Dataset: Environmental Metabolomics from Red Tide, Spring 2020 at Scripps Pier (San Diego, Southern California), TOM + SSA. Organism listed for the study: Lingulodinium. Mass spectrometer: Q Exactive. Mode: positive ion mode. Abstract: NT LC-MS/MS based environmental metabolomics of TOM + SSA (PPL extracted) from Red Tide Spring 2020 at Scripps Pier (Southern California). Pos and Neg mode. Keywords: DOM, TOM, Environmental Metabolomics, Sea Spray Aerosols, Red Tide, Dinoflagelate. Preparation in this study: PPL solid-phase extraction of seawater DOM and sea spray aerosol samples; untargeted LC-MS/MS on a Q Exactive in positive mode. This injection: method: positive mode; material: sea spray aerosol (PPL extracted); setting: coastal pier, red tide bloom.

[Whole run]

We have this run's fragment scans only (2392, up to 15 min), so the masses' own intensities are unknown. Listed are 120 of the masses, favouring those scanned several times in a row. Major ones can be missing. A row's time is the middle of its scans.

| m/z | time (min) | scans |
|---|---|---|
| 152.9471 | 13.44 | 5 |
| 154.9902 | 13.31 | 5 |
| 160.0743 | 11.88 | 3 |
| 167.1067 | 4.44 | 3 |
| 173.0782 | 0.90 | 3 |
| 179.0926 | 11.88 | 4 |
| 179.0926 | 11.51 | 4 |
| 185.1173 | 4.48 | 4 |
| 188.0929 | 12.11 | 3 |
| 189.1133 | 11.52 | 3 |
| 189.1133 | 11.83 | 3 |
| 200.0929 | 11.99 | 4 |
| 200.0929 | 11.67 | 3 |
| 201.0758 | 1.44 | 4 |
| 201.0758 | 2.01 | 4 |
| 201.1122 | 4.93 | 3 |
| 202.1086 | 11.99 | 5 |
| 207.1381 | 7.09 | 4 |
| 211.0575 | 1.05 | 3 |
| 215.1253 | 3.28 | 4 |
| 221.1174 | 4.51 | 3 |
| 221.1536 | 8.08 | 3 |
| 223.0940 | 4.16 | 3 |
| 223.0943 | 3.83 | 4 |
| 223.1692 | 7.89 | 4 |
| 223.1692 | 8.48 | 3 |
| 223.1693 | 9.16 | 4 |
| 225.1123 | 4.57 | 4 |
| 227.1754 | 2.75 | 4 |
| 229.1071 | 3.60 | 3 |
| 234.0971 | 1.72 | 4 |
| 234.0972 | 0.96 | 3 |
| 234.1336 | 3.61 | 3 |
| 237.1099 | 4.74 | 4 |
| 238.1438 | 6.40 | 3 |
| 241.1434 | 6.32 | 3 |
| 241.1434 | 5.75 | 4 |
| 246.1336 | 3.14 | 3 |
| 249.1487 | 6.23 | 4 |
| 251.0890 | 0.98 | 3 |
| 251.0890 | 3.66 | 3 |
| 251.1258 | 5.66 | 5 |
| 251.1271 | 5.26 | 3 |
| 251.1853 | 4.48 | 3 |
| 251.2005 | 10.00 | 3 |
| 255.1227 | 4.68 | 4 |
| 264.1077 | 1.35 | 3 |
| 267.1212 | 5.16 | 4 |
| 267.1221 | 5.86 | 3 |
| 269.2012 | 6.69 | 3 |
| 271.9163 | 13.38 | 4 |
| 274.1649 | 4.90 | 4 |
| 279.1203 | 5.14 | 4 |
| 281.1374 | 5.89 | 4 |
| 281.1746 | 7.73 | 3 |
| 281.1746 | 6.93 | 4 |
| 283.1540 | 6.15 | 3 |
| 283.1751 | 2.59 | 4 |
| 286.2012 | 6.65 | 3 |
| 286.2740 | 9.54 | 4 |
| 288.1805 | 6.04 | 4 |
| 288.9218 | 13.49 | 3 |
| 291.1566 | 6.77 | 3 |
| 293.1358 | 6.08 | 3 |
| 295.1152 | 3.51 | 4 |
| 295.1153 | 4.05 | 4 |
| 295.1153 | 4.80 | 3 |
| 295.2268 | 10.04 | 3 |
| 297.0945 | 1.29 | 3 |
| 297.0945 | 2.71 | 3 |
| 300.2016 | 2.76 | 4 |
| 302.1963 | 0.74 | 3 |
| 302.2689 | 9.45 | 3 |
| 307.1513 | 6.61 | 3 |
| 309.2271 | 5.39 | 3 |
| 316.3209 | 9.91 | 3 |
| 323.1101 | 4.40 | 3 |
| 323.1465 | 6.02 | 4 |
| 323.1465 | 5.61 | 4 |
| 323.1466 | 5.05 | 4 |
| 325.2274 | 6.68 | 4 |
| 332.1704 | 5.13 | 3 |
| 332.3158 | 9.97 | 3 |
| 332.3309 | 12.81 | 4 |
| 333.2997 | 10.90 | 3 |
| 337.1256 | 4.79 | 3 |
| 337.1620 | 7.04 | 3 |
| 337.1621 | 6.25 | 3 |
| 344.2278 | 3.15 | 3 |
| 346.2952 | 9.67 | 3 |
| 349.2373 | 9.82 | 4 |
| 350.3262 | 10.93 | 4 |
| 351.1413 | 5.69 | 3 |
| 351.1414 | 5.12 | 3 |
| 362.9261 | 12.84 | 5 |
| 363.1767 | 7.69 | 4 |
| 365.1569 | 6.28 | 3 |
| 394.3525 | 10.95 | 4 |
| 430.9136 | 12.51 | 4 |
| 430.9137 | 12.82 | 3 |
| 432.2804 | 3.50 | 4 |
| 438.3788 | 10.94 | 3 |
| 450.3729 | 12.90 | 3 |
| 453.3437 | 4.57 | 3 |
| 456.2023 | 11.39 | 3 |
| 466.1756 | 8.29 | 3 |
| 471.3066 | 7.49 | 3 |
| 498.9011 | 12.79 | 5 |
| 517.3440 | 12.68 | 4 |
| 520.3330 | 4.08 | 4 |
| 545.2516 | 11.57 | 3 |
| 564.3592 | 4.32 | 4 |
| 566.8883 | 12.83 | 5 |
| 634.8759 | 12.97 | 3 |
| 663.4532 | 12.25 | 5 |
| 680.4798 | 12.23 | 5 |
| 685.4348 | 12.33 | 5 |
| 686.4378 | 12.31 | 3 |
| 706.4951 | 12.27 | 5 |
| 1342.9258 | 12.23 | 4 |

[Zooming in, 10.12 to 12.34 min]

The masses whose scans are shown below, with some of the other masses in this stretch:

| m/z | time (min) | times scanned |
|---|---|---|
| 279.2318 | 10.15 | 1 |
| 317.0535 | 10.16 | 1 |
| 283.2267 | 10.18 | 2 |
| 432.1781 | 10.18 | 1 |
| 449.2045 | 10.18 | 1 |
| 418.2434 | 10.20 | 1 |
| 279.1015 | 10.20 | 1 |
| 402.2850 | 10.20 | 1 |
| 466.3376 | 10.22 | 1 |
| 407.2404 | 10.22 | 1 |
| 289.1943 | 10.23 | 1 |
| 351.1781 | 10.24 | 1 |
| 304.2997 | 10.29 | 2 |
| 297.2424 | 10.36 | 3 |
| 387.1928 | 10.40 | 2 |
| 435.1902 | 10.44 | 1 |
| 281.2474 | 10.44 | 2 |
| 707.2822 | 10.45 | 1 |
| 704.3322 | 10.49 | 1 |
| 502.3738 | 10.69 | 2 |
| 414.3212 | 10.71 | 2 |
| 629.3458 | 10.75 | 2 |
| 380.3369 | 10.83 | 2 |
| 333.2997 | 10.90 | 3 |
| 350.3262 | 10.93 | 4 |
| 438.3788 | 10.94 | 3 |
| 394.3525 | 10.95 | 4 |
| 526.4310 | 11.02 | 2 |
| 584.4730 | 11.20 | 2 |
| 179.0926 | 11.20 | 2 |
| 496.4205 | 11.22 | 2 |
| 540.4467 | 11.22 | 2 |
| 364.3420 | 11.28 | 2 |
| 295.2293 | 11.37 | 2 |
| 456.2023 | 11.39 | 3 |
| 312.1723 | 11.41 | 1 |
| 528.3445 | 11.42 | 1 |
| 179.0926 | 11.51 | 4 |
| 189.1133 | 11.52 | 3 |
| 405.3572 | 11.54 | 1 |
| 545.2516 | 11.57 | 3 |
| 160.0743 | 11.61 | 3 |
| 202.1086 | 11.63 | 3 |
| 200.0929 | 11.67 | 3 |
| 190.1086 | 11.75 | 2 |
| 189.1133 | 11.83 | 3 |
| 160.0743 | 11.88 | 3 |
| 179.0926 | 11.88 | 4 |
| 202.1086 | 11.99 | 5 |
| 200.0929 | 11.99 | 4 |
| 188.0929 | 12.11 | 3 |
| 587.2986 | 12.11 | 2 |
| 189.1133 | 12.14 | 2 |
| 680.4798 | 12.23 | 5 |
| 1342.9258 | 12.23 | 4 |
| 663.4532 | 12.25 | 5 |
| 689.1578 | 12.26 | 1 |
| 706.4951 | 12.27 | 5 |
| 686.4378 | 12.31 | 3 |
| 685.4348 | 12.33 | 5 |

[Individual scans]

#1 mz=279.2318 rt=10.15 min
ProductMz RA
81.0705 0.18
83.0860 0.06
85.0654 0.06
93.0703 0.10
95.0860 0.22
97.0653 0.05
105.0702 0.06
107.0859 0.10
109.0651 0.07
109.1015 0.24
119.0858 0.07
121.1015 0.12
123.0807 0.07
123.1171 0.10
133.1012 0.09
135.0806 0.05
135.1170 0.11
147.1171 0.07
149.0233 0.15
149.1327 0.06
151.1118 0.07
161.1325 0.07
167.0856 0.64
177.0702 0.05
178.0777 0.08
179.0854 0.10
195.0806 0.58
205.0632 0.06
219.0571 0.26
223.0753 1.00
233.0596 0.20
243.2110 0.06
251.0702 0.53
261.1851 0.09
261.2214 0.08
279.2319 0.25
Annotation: The ion is C18H31O2+. This scan alone may not settle the call. Some main peaks are unassigned, so the spectrum may be mixed.

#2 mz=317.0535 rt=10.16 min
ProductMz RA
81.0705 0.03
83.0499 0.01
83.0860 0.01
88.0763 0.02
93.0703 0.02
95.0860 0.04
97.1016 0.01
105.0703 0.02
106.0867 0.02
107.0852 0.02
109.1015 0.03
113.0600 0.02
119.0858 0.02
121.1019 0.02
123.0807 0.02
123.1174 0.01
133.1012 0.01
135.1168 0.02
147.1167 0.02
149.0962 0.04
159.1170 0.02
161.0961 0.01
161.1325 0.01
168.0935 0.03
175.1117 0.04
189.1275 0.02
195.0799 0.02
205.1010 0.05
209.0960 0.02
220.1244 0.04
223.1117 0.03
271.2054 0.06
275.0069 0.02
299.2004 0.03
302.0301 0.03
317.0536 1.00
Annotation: Precursor loses C3H6 to 275.0069. By mass alone: 113.0600 C6H9O2+, 109.1015 C8H13+, 106.0867 C4H12NO2+, 105.0703 C8H9+, 97.1016 C7H13+, 95.0860 C7H11+, 93.0703 C7H9+, 88.0763 C4H10NO+, 83.0860 C6H11+, 83.0499 C5H7O+, 81.0705 C6H9+. No confident formula. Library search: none.

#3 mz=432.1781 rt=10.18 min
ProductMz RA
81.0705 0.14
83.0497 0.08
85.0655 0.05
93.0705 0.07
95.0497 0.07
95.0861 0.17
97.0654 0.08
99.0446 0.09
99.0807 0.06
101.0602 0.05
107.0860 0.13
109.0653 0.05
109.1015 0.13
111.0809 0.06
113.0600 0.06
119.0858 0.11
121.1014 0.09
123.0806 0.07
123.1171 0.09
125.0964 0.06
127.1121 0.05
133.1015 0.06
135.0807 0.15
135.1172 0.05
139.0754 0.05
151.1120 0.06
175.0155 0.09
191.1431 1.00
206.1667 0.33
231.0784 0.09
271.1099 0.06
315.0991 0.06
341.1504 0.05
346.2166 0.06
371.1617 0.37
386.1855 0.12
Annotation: Candidate ion formulas, none certain: C19H31NO8P+ 0.82. Assuming C19H31NO8P+: assigned ions: 371.1617 C18H28O6P+, 315.0991 C14H20O6P+, 271.1099 C13H20O4P+, 231.0784 C10H16O4P+, 191.1431 C13H19O+, 175.0155 C6H8O4P+, 151.1120 C10H15O+, 139.0754 C8H11O2+, 135.1172 C10H15+, 133.1015 C10H13+, 127.1121 C8H15O+, 125.0964 C8H13O+, 123.1171 C9H15+, 119.0858 C9H11+, 113.0600 C6H9O2+, 111.0809 C7H11O+, 109.1015 C8H13+, 109.0653 C7H9O+, 107.0860 C8H11+, 101.0602 C5H9O2+, 99.0807 C6H11O+, 99.0446 C5H7O2+, 97.0654 C6H9O+, 95.0861 C7H11+, 95.0497 C6H7O+, 93.0705 C7H9+, 85.0655 C5H9O+, 83.0497 C5H7O+, 81.0705 C6H9+. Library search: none.

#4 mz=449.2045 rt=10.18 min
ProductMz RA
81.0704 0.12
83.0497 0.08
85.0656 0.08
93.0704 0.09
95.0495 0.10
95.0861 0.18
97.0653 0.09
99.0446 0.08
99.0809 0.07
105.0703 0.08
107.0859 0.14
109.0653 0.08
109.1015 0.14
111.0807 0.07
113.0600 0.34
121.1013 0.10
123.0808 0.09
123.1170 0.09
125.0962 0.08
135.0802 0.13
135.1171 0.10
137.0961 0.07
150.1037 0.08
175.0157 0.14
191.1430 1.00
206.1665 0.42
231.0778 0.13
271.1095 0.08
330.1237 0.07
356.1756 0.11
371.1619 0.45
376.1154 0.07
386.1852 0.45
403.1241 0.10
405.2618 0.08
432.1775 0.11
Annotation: By mass alone: 135.1171 C10H15+, 125.0962 C8H13O+, 123.1170 C9H15+, 113.0600 C6H9O2+, 111.0807 C7H11O+, 109.1015 C8H13+, 109.0653 C7H9O+, 107.0859 C8H11+, 105.0703 C8H9+, 99.0809 C6H11O+, 99.0446 C5H7O2+, 97.0653 C6H9O+, 95.0861 C7H11+, 95.0495 C6H7O+, 93.0704 C7H9+, 85.0656 C5H9O+, 83.0497 C5H7O+, 81.0704 C6H9+. Candidate ion formulas, none certain: C24H30N2NaO5+ 0.13; C21H29N4O7+ 0.11. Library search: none.

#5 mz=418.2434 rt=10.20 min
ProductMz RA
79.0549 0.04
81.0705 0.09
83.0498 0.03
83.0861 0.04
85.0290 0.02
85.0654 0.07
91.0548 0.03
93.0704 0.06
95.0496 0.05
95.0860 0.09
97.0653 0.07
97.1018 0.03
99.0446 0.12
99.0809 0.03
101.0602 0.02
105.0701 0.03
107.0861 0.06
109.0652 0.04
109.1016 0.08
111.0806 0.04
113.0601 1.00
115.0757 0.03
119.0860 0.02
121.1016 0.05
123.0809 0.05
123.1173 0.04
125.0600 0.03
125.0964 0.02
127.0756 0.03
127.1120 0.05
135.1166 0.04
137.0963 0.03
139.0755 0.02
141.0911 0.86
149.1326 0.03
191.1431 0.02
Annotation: Ion formula probably C20H36NO8+.
Fragment ions: 81.0705: C6H9+; 85.0654: C5H9O+; 93.0704: C7H9+; 95.0496: C6H7O+; 95.0860: C7H11+; 97.0653: C6H9O+; 99.0446: C5H7O2+; 107.0861: C8H11+; 109.1016: C8H13+; 113.0601: C6H9O2+; 123.1173: C9H15+; 127.1120: C8H15O+; 141.0911: C8H13O2+

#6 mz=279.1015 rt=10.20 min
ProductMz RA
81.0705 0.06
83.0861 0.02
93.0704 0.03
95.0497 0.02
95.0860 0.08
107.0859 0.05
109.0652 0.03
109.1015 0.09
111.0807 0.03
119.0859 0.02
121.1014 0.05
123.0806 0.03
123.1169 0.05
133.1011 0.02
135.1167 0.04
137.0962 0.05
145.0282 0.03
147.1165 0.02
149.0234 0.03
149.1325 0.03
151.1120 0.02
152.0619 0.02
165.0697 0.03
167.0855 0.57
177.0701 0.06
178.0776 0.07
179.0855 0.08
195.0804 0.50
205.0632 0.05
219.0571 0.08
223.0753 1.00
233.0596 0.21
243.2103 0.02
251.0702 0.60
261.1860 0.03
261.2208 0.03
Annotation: Ion C18H15O3+, likely [M+H]+ of C18H14O3; structure open.
Fragment ions: 81.0705: C6H9+; 167.0855: C13H11+; 177.0701: C14H9+; 179.0855: C14H11+; 195.0804: C14H11O+ (loss of C4H4O2); 223.0753: C15H11O2+ (loss of C3H4O); 233.0596: C16H9O2+ (loss of C2H6O); 251.0702: C16H11O3+ (loss of C2H4)
Possible structures (probability): 2-ethoxy-3-phenylnaphthalene-1,4-dione, CCOC1=C(c2ccccc2)C(=O)c2ccccc2C1=O as [M+H]+, p=0.49; 2-ethoxy-6-phenylnaphthalene-1,4-dione, CCOC1=CC(=O)c2cc(-c3ccccc3)ccc2C1=O as [M+H]+, p=0.07; ethyl 2-[3-(2-hydroxyphenyl)prop-2-enoyl]benzoate, CCOC(=O)c1ccccc1C(=O)C=Cc1ccccc1O as [M+H-H2O]+, p=0.04; CCOC1=C(c2ccccc2)C(=O)C(=O)c2ccccc21 as [M+H]+ (in silico), p=0.03; something else, p=0.37

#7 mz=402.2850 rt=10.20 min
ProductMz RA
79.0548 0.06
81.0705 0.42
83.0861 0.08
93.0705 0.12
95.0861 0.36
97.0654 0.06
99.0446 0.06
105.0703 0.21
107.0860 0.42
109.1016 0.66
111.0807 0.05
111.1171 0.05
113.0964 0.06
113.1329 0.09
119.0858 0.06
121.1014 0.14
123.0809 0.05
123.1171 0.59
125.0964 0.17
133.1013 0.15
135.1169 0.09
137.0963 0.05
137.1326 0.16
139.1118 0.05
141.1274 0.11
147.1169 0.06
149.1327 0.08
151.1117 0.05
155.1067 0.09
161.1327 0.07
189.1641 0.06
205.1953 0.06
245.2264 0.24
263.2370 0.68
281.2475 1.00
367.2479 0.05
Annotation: Ion formula probably C21H40NO6+.
Fragment ions: 79.0548: C6H7+; 81.0705: C6H9+; 83.0861: C6H11+; 93.0705: C7H9+; 95.0861: C7H11+; 97.0654: C6H9O+; 99.0446: C5H7O2+; 105.0703: C8H9+; 107.0860: C8H11+; 109.1016: C8H13+; 111.0807: C7H11O+; 111.1171: C8H15+; 113.0964: C7H13O+; 113.1329: C8H17+; 119.0858: C9H11+; 123.1171: C9H15+; 125.0964: C8H13O+; 133.1013: C10H13+; 135.1169: C10H15+; 137.0963: C9H13O+; 137.1326: C10H17+; 139.1118: C9H15O+; 141.1274: C9H17O+; 147.1169: C11H15+; 149.1327: C11H17+; 151.1117: C10H15O+; 155.1067: C9H15O2+; 161.1327: C12H17+; 189.1641: C14H21+; 205.1953: C15H25+; 245.2264: C18H29+; 263.2370: C18H31O+; 281.2475: C18H33O2+; 367.2479: C21H35O5+ (loss of H2O + NH3)

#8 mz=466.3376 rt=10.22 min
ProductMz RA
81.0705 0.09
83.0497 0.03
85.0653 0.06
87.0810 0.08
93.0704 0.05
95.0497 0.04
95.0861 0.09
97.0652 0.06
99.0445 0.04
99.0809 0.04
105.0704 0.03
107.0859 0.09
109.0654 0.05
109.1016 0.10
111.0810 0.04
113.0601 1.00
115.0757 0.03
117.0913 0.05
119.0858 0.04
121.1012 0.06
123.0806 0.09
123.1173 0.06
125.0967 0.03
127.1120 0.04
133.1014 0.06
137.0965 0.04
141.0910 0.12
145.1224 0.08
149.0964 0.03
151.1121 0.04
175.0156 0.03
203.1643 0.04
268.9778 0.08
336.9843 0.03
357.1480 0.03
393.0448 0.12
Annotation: Ion C23H48NO8+, likely [M+NH4]+ of C23H44O8; structure open.
Fragment ions: 81.0705: C6H9+; 85.0653: C5H9O+; 87.0810: C5H11O+; 93.0704: C7H9+; 95.0497: C6H7O+; 95.0861: C7H11+; 97.0652: C6H9O+; 99.0809: C6H11O+; 107.0859: C8H11+; 109.0654: C7H9O+; 109.1016: C8H13+; 113.0601: C6H9O2+; 117.0913: C6H13O2+; 123.1173: C9H15+; 127.1120: C8H15O+; 133.1014: C10H13+; 137.0965: C9H13O+; 141.0910: C8H13O2+; 145.1224: C8H17O2+; 203.1643: C11H23O3+

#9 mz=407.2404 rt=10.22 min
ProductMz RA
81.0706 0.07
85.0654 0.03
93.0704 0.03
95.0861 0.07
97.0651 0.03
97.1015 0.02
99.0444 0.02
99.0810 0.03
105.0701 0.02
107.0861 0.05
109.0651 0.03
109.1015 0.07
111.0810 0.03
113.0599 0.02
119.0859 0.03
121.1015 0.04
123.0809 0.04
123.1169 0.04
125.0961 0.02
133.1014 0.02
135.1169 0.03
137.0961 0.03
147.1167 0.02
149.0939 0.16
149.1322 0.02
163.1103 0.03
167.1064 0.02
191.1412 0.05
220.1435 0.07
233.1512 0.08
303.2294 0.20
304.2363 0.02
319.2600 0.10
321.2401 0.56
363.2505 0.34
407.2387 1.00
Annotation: Precursor loses C3H2O3 to 321.2401. By mass alone: 123.1169 C9H15+, 119.0859 C9H11+, 111.0810 C7H11O+, 109.1015 C8H13+, 109.0651 C7H9O+, 107.0861 C8H11+, 99.0810 C6H11O+, 95.0861 C7H11+, 93.0704 C7H9+, 85.0654 C5H9O+, 81.0706 C6H9+. Candidate ion formulas, none certain: C21H36NaO6+ 0.16. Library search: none.

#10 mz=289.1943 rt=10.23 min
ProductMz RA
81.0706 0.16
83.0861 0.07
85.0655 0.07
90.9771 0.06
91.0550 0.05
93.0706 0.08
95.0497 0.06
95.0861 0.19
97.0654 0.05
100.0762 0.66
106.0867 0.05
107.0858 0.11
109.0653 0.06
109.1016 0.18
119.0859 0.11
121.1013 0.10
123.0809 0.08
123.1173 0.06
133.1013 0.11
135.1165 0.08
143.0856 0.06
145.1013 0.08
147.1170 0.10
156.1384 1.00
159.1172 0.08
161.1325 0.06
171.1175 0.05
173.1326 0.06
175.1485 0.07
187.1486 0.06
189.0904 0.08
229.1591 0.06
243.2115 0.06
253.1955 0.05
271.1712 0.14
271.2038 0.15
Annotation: Candidate ion formulas, none certain: C14H29N2O2S+ 0.52. If right, neutral C14H28N2O2S, [M+H]+. Assuming C14H29N2O2S+: fragments: 187.1486 C14H19+, 175.1485 C13H19+, 173.1326 C13H17+, 161.1325 C12H17+, 159.1172 C12H15+, 156.1384 C9H18NO+, 147.1170 C11H15+, 145.1013 C11H13+, 143.0856 C11H11+, 135.1165 C10H15+, 133.1013 C10H13+, 123.1173 C9H15+, 119.0859 C9H11+, 109.1016 C8H13+, 109.0653 C7H9O+, 107.0858 C8H11+, 106.0867 C4H12NO2+, 100.0762 C5H10NO+, 97.0654 C6H9O+, 95.0861 C7H11+, 95.0497 C6H7O+, 93.0706 C7H9+, 91.0550 C7H7+, 85.0655 C5H9O+, 83.0861 C6H11+, 81.0706 C6H9+. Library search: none.

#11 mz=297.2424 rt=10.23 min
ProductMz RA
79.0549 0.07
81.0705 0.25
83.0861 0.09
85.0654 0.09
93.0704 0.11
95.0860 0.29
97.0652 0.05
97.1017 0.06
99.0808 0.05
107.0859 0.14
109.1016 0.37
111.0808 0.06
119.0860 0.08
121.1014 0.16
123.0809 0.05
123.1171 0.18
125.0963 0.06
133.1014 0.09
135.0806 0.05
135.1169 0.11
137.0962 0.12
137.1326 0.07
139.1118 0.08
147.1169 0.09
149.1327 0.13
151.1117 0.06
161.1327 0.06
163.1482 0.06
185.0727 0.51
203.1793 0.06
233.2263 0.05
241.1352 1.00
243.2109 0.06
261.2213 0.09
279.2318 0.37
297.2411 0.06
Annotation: Ion C18H33O3+, likely [M+H]+ of C18H32O3; structure open.
Fragment ions: 79.0549: C6H7+; 81.0705: C6H9+; 83.0861: C6H11+; 85.0654: C5H9O+; 93.0704: C7H9+; 95.0860: C7H11+; 97.0652: C6H9O+; 97.1017: C7H13+; 99.0808: C6H11O+; 107.0859: C8H11+; 109.1016: C8H13+; 111.0808: C7H11O+; 119.0860: C9H11+; 123.1171: C9H15+; 125.0963: C8H13O+; 133.1014: C10H13+; 135.1169: C10H15+; 137.0962: C9H13O+; 137.1326: C10H17+; 139.1118: C9H15O+; 147.1169: C11H15+; 149.1327: C11H17+; 151.1117: C10H15O+; 161.1327: C12H17+; 163.1482: C12H19+; 203.1793: C15H23+; 233.2263: C17H29+ (loss of CH2O2 + H2O); 243.2109: C18H27+ (loss of 3 H2O); 261.2213: C18H29O+ (loss of 2 H2O); 279.2318: C18H31O2+ (loss of H2O); 297.2411: C18H33O3+ precursor

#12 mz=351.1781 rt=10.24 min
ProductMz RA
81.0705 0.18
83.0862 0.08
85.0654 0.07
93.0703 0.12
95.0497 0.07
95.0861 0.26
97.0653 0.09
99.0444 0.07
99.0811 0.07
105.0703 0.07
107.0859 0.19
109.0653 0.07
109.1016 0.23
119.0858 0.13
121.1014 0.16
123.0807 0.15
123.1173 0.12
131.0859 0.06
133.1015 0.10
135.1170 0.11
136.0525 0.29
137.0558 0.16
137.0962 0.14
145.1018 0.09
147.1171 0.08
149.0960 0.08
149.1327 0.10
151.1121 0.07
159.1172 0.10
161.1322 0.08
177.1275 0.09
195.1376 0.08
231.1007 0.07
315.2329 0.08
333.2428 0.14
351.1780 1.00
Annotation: Ion formula probably C17H28NaO6+. Another ion of the same compound would help confirm this.
Fragment ions: 81.0705: C6H9+; 83.0862: C6H11+; 85.0654: C5H9O+; 93.0703: C7H9+; 95.0497: C6H7O+; 95.0861: C7H11+; 97.0653: C6H9O+; 99.0444: C5H7O2+; 99.0811: C6H11O+; 105.0703: C8H9+; 107.0859: C8H11+; 109.0653: C7H9O+; 109.1016: C8H13+; 119.0858: C9H11+; 123.1173: C9H15+; 131.0859: C10H11+; 133.1015: C10H13+; 135.1170: C10H15+; 136.0525: C8H8O2+•; 137.0962: C9H13O+; 145.1018: C11H13+; 147.1171: C11H15+; 149.0960: C10H13O+; 149.1327: C11H17+; 151.1121: C10H15O+; 159.1172: C12H15+; 161.1322: C12H17+; 177.1275: C12H17O+; 195.1376: C12H19O2+; 231.1007: C12H16NaO3+; 351.1780: C17H28NaO6+ precursor

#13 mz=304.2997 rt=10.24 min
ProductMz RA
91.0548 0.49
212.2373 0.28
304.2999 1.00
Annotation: [M]+ of C21H38N: Benzododecinium, CCCCCCCCCCCC[N+](C)(C)Cc1ccccc1, or an isomer much like it. Likely class: Benzene and substituted derivatives.
Fragment ions: 91.0548: C7H7+; 212.2373: C14H30N+ (loss of C7H8); 304.2999: C21H38N+ precursor

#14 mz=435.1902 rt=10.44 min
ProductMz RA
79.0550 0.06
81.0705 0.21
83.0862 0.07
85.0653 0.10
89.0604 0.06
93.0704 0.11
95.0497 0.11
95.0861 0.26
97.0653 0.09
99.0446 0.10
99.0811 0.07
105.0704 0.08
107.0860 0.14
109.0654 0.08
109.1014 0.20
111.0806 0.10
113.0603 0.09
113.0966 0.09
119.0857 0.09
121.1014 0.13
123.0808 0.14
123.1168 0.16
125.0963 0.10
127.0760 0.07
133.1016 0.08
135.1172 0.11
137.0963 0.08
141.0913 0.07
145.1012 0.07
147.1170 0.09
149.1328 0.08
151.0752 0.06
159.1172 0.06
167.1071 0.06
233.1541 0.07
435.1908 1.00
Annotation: Candidate ion formulas, none certain: C16H37O9P2+ 0.51. If right, neutral C16H36O9P2, [M+H]+. Assuming C16H37O9P2+: fragment formulas: 233.1541 C15H21O2+, 167.1071 C10H15O2+, 159.1172 C12H15+, 151.0752 C9H11O2+, 149.1328 C11H17+, 147.1170 C11H15+, 145.1012 C11H13+, 141.0913 C8H13O2+, 137.0963 C9H13O+, 135.1172 C10H15+, 133.1016 C10H13+, 127.0760 C7H11O2+, 125.0963 C8H13O+, 123.1168 C9H15+, 119.0857 C9H11+, 113.0966 C7H13O+, 113.0603 C6H9O2+, 111.0806 C7H11O+, 109.1014 C8H13+, 109.0654 C7H9O+, 107.0860 C8H11+, 105.0704 C8H9+, 99.0811 C6H11O+, 99.0446 C5H7O2+, 97.0653 C6H9O+, 95.0861 C7H11+, 95.0497 C6H7O+, 93.0704 C7H9+, 89.0604 C4H9O2+, 85.0653 C5H9O+, 83.0862 C6H11+, 81.0705 C6H9+, 79.0550 C6H7+. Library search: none.

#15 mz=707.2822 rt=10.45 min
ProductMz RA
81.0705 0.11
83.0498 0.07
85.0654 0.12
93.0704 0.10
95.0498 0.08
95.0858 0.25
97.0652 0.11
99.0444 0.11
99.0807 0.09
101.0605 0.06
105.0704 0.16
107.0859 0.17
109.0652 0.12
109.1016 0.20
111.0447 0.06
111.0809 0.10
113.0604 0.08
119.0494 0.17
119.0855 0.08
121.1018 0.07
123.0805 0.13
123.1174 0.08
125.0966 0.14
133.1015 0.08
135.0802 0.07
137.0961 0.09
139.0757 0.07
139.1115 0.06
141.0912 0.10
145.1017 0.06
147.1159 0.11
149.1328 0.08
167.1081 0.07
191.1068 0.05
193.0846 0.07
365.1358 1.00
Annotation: Ion formula probably C40H44NaO10+. Another ion of the same compound would help confirm this.
Fragment ions: 81.0705: C6H9+; 83.0498: C5H7O+; 85.0654: C5H9O+; 93.0704: C7H9+; 95.0498: C6H7O+; 95.0858: C7H11+; 97.0652: C6H9O+; 99.0444: C5H7O2+; 99.0807: C6H11O+; 101.0605: C5H9O2+; 105.0704: C8H9+; 107.0859: C8H11+; 109.0652: C7H9O+; 109.1016: C8H13+; 111.0447: C6H7O2+; 111.0809: C7H11O+; 113.0604: C6H9O2+; 119.0494: C8H7O+; 119.0855: C9H11+; 123.1174: C9H15+; 125.0966: C8H13O+; 133.1015: C10H13+; 137.0961: C9H13O+; 139.0757: C8H11O2+; 139.1115: C9H15O+; 141.0912: C8H13O2+; 145.1017: C11H13+; 149.1328: C11H17+; 167.1081: C10H15O2+; 191.1068: C12H15O2+; 193.0846: C9H14NaO3+

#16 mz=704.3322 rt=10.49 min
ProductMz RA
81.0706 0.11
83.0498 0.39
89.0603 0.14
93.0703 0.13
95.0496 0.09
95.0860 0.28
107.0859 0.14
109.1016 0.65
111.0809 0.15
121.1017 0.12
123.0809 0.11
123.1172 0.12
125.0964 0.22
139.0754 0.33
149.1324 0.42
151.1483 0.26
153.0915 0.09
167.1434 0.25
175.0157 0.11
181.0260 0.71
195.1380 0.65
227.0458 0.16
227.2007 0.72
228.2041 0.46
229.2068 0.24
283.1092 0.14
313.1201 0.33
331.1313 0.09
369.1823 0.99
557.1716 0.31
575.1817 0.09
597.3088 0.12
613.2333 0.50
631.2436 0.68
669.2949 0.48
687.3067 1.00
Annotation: Precursor loses NH3 to 687.3067. By mass alone: 167.1434 C11H19O+, 151.1483 C11H19+, 149.1324 C11H17+, 125.0964 C8H13O+, 123.1172 C9H15+, 111.0809 C7H11O+, 109.1016 C8H13+, 107.0859 C8H11+, 95.0860 C7H11+, 95.0496 C6H7O+, 93.0703 C7H9+, 89.0603 C4H9O2+, 83.0498 C5H7O+, 81.0706 C6H9+. No confident formula. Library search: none.

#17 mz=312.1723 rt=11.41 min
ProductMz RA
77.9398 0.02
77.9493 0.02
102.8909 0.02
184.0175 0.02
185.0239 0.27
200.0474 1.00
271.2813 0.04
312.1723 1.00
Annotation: Ion formula probably C17H27ClNO2+.
Fragment ions: 185.0239: C8H8ClNO2+•; 200.0474: C9H11ClNO2+; 312.1723: C17H27ClNO2+ precursor
Possible structures for C17H26ClNO2 [M+H]+ (probability): 2-ethylhexyl 2-chloro-6-propan-2-ylpyridine-4-carboxylate, CCCCC(CC)COC(=O)c1cc(Cl)nc(C(C)C)c1, p=0.19; octyl 2-chloro-6-propan-2-ylpyridine-4-carboxylate, CCCCCCCCOC(=O)c1cc(Cl)nc(C(C)C)c1, p=0.14; 2-ethylhexyl 3-chloro-4-(dimethylamino)benzoate, CCCCC(CC)COC(=O)c1ccc(N(C)C)c(Cl)c1, p=0.09; octan-2-yl 2-chloro-6-propan-2-ylpyridine-4-carboxylate, CCCCCCC(C)OC(=O)c1cc(Cl)nc(C(C)C)c1, p=0.05; something else, p=0.53

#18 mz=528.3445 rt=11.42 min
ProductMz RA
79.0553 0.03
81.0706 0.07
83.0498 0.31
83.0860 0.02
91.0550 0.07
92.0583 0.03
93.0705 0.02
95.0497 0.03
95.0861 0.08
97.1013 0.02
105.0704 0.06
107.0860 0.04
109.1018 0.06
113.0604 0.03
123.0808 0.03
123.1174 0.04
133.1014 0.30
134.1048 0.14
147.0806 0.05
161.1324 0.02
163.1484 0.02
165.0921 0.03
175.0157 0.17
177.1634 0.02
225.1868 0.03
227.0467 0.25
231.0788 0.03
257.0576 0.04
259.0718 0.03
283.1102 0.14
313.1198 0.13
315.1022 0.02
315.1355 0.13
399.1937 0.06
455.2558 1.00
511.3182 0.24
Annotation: Ion C28H51NO6P+, likely [M+NH4]+ of C28H47O6P; structure open.
Fragment ions: 81.0706: C6H9+; 83.0498: C5H7O+; 91.0550: C7H7+; 95.0861: C7H11+; 105.0704: C8H9+; 109.1018: C8H13+; 123.1174: C9H15+; 133.1014: C10H13+; 147.0806: C10H11O+; 175.0157: C6H8O4P+; 227.0467: C10H12O4P+; 257.0576: C11H14O5P+; 283.1102: C14H20O4P+; 313.1198: C15H22O5P+; 315.1355: C15H24O5P+; 399.1937: C20H32O6P+; 455.2558: C24H40O6P+ (loss of C4H11N); 511.3182: C28H48O6P+ (loss of NH3)

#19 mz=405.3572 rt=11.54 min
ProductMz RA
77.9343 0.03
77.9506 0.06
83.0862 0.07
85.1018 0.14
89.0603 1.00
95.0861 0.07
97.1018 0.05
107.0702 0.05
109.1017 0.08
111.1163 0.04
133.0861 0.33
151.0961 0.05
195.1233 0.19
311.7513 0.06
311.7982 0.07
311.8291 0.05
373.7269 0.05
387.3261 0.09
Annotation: Tentatively 2-[2-[2-(2-pentadecoxyethoxy)ethoxy]ethoxy]ethanol, CCCCCCCCCCCCCCCOCCOCCOCCOCCO or a related isomer (C23H48O5, [M+H]+). Likely class: Organooxygen compounds.
Fragment ions: 83.0862: C6H11+; 85.1018: C6H13+; 95.0861: C7H11+; 97.1018: C7H13+; 107.0702: C4H11O3+; 109.1017: C8H13+; 111.1163: C8H15+; 151.0961: C6H15O4+; 195.1233: C8H19O5+

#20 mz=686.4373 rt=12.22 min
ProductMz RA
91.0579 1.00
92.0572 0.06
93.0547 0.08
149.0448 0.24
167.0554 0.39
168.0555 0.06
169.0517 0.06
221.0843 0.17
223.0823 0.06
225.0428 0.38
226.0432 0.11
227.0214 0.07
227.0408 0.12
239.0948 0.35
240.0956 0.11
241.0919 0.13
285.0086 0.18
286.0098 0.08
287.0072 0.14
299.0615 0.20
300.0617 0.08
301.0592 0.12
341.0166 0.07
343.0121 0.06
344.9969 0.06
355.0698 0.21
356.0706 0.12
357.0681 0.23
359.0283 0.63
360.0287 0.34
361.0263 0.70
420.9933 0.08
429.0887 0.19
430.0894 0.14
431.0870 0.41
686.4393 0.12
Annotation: By mass alone: 169.0517 C9H5N4+, 149.0448 C5H9O5+, 93.0547 C3H9O3+. No confident formula. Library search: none.

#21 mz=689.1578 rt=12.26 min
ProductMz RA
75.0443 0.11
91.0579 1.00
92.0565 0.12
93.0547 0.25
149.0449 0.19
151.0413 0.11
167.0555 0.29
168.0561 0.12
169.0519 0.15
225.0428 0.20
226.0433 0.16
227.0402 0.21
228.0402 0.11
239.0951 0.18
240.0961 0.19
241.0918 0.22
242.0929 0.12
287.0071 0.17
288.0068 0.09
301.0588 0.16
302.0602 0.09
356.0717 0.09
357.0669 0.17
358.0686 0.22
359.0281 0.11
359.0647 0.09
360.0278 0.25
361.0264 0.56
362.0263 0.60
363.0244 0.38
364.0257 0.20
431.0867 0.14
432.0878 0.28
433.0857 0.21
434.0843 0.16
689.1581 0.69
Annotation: By mass alone: 149.0449 C5H9O5+, 93.0547 C3H9O3+, 75.0443 C3H7O2+. No confident formula. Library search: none.

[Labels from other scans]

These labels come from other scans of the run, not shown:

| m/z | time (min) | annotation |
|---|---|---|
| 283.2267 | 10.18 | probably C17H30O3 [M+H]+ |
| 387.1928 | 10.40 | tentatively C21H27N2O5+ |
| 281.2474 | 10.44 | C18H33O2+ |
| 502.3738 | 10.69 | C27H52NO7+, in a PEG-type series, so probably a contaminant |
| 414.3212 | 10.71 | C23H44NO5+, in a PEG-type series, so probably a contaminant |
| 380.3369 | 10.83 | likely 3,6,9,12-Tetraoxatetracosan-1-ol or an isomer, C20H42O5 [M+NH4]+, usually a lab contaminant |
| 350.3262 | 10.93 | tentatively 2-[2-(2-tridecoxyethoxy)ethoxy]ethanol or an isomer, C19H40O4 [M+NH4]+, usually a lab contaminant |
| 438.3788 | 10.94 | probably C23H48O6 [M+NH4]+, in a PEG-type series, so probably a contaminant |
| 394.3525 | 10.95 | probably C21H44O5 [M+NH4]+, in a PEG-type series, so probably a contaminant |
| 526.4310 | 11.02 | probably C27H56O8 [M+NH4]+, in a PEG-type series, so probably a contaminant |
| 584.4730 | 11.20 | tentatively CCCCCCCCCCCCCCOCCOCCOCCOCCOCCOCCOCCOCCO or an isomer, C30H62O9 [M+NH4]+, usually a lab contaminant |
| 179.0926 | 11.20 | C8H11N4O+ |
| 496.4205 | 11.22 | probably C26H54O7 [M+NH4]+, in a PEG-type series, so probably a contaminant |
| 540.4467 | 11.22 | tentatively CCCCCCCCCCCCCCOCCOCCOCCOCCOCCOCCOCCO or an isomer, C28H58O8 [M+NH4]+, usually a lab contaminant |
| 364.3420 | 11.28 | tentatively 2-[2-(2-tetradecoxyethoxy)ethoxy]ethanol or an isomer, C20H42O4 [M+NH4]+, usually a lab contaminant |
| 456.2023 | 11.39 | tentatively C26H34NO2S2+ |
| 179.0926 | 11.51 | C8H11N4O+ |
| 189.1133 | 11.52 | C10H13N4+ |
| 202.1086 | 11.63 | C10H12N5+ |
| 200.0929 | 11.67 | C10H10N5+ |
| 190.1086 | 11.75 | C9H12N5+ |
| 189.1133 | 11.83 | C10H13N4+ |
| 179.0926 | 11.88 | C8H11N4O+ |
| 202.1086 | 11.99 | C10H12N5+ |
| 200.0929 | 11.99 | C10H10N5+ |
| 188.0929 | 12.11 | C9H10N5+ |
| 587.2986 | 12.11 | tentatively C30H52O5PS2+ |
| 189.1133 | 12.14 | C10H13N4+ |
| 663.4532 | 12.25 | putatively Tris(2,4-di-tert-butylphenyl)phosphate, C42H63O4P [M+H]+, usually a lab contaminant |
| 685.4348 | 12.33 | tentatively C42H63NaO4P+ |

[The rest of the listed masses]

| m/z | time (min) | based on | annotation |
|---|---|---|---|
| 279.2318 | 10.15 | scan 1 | probably C18H31O2+ (the spectrum may be mixed) |
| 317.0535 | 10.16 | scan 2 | unlabelled |
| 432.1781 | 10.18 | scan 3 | unlabelled |
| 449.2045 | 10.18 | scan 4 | unlabelled |
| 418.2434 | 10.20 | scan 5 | tentatively C20H36NO8+ |
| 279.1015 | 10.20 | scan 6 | probably C18H14O3 [M+H]+ |
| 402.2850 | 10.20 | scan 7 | tentatively C21H40NO6+ |
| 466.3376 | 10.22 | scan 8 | probably C23H44O8 [M+NH4]+ |
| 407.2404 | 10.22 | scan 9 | unlabelled |
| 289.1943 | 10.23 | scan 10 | unlabelled |
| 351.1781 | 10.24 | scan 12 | tentatively C17H28NaO6+ |
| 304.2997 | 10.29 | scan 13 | Benzododecinium or an isomer, C21H38N [M]+, usually a lab contaminant |
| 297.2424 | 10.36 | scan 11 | probably C18H32O3 [M+H]+ |
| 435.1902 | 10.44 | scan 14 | unlabelled |
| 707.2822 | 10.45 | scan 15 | tentatively C40H44NaO10+ |
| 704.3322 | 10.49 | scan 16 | unlabelled |
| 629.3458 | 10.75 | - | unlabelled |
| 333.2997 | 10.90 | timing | probably [M+H]+ of the molecule that gives 350.3262 (tentatively 2-[2-(2-tridecoxyethoxy)ethoxy]ethanol or an isomer), usually a lab contaminant |
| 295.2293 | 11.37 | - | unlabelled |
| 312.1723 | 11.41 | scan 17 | tentatively C17H27ClNO2+ |
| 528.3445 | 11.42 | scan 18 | probably C28H47O6P [M+NH4]+ |
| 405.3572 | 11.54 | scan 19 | tentatively 2-[2-[2-(2-pentadecoxyethoxy)ethoxy]ethoxy]ethanol or an isomer, C23H48O5 [M+H]+, usually a lab contaminant |
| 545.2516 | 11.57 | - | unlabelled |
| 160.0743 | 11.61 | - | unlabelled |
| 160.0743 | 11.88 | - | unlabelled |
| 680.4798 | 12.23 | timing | probably [M+NH4]+ of the molecule that gives 663.4532 (putatively Tris(2,4-di-tert-butylphenyl)phosphate), usually a lab contaminant |
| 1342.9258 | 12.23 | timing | probably [2M+NH4]+ of the molecule that gives 663.4532 (putatively Tris(2,4-di-tert-butylphenyl)phosphate), usually a lab contaminant |
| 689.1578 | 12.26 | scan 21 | unlabelled |
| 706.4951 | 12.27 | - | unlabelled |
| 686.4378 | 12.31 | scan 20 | unlabelled |

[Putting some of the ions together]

- At 10.93 min, 2 masses probably come from one molecule, tentatively 2-[2-(2-tridecoxyethoxy)ethoxy]ethanol or an isomer (C19H40O4), usually a lab contaminant: 350.3262 [M+NH4]+ and 333.2997 [M+H]+.
- At 12.25 min, 3 masses probably come from one molecule, putatively Tris(2,4-di-tert-butylphenyl)phosphate (C42H63O4P), usually a lab contaminant: 663.4532 [M+H]+, 680.4798 [M+NH4]+ and 1342.9258 [2M+NH4]+.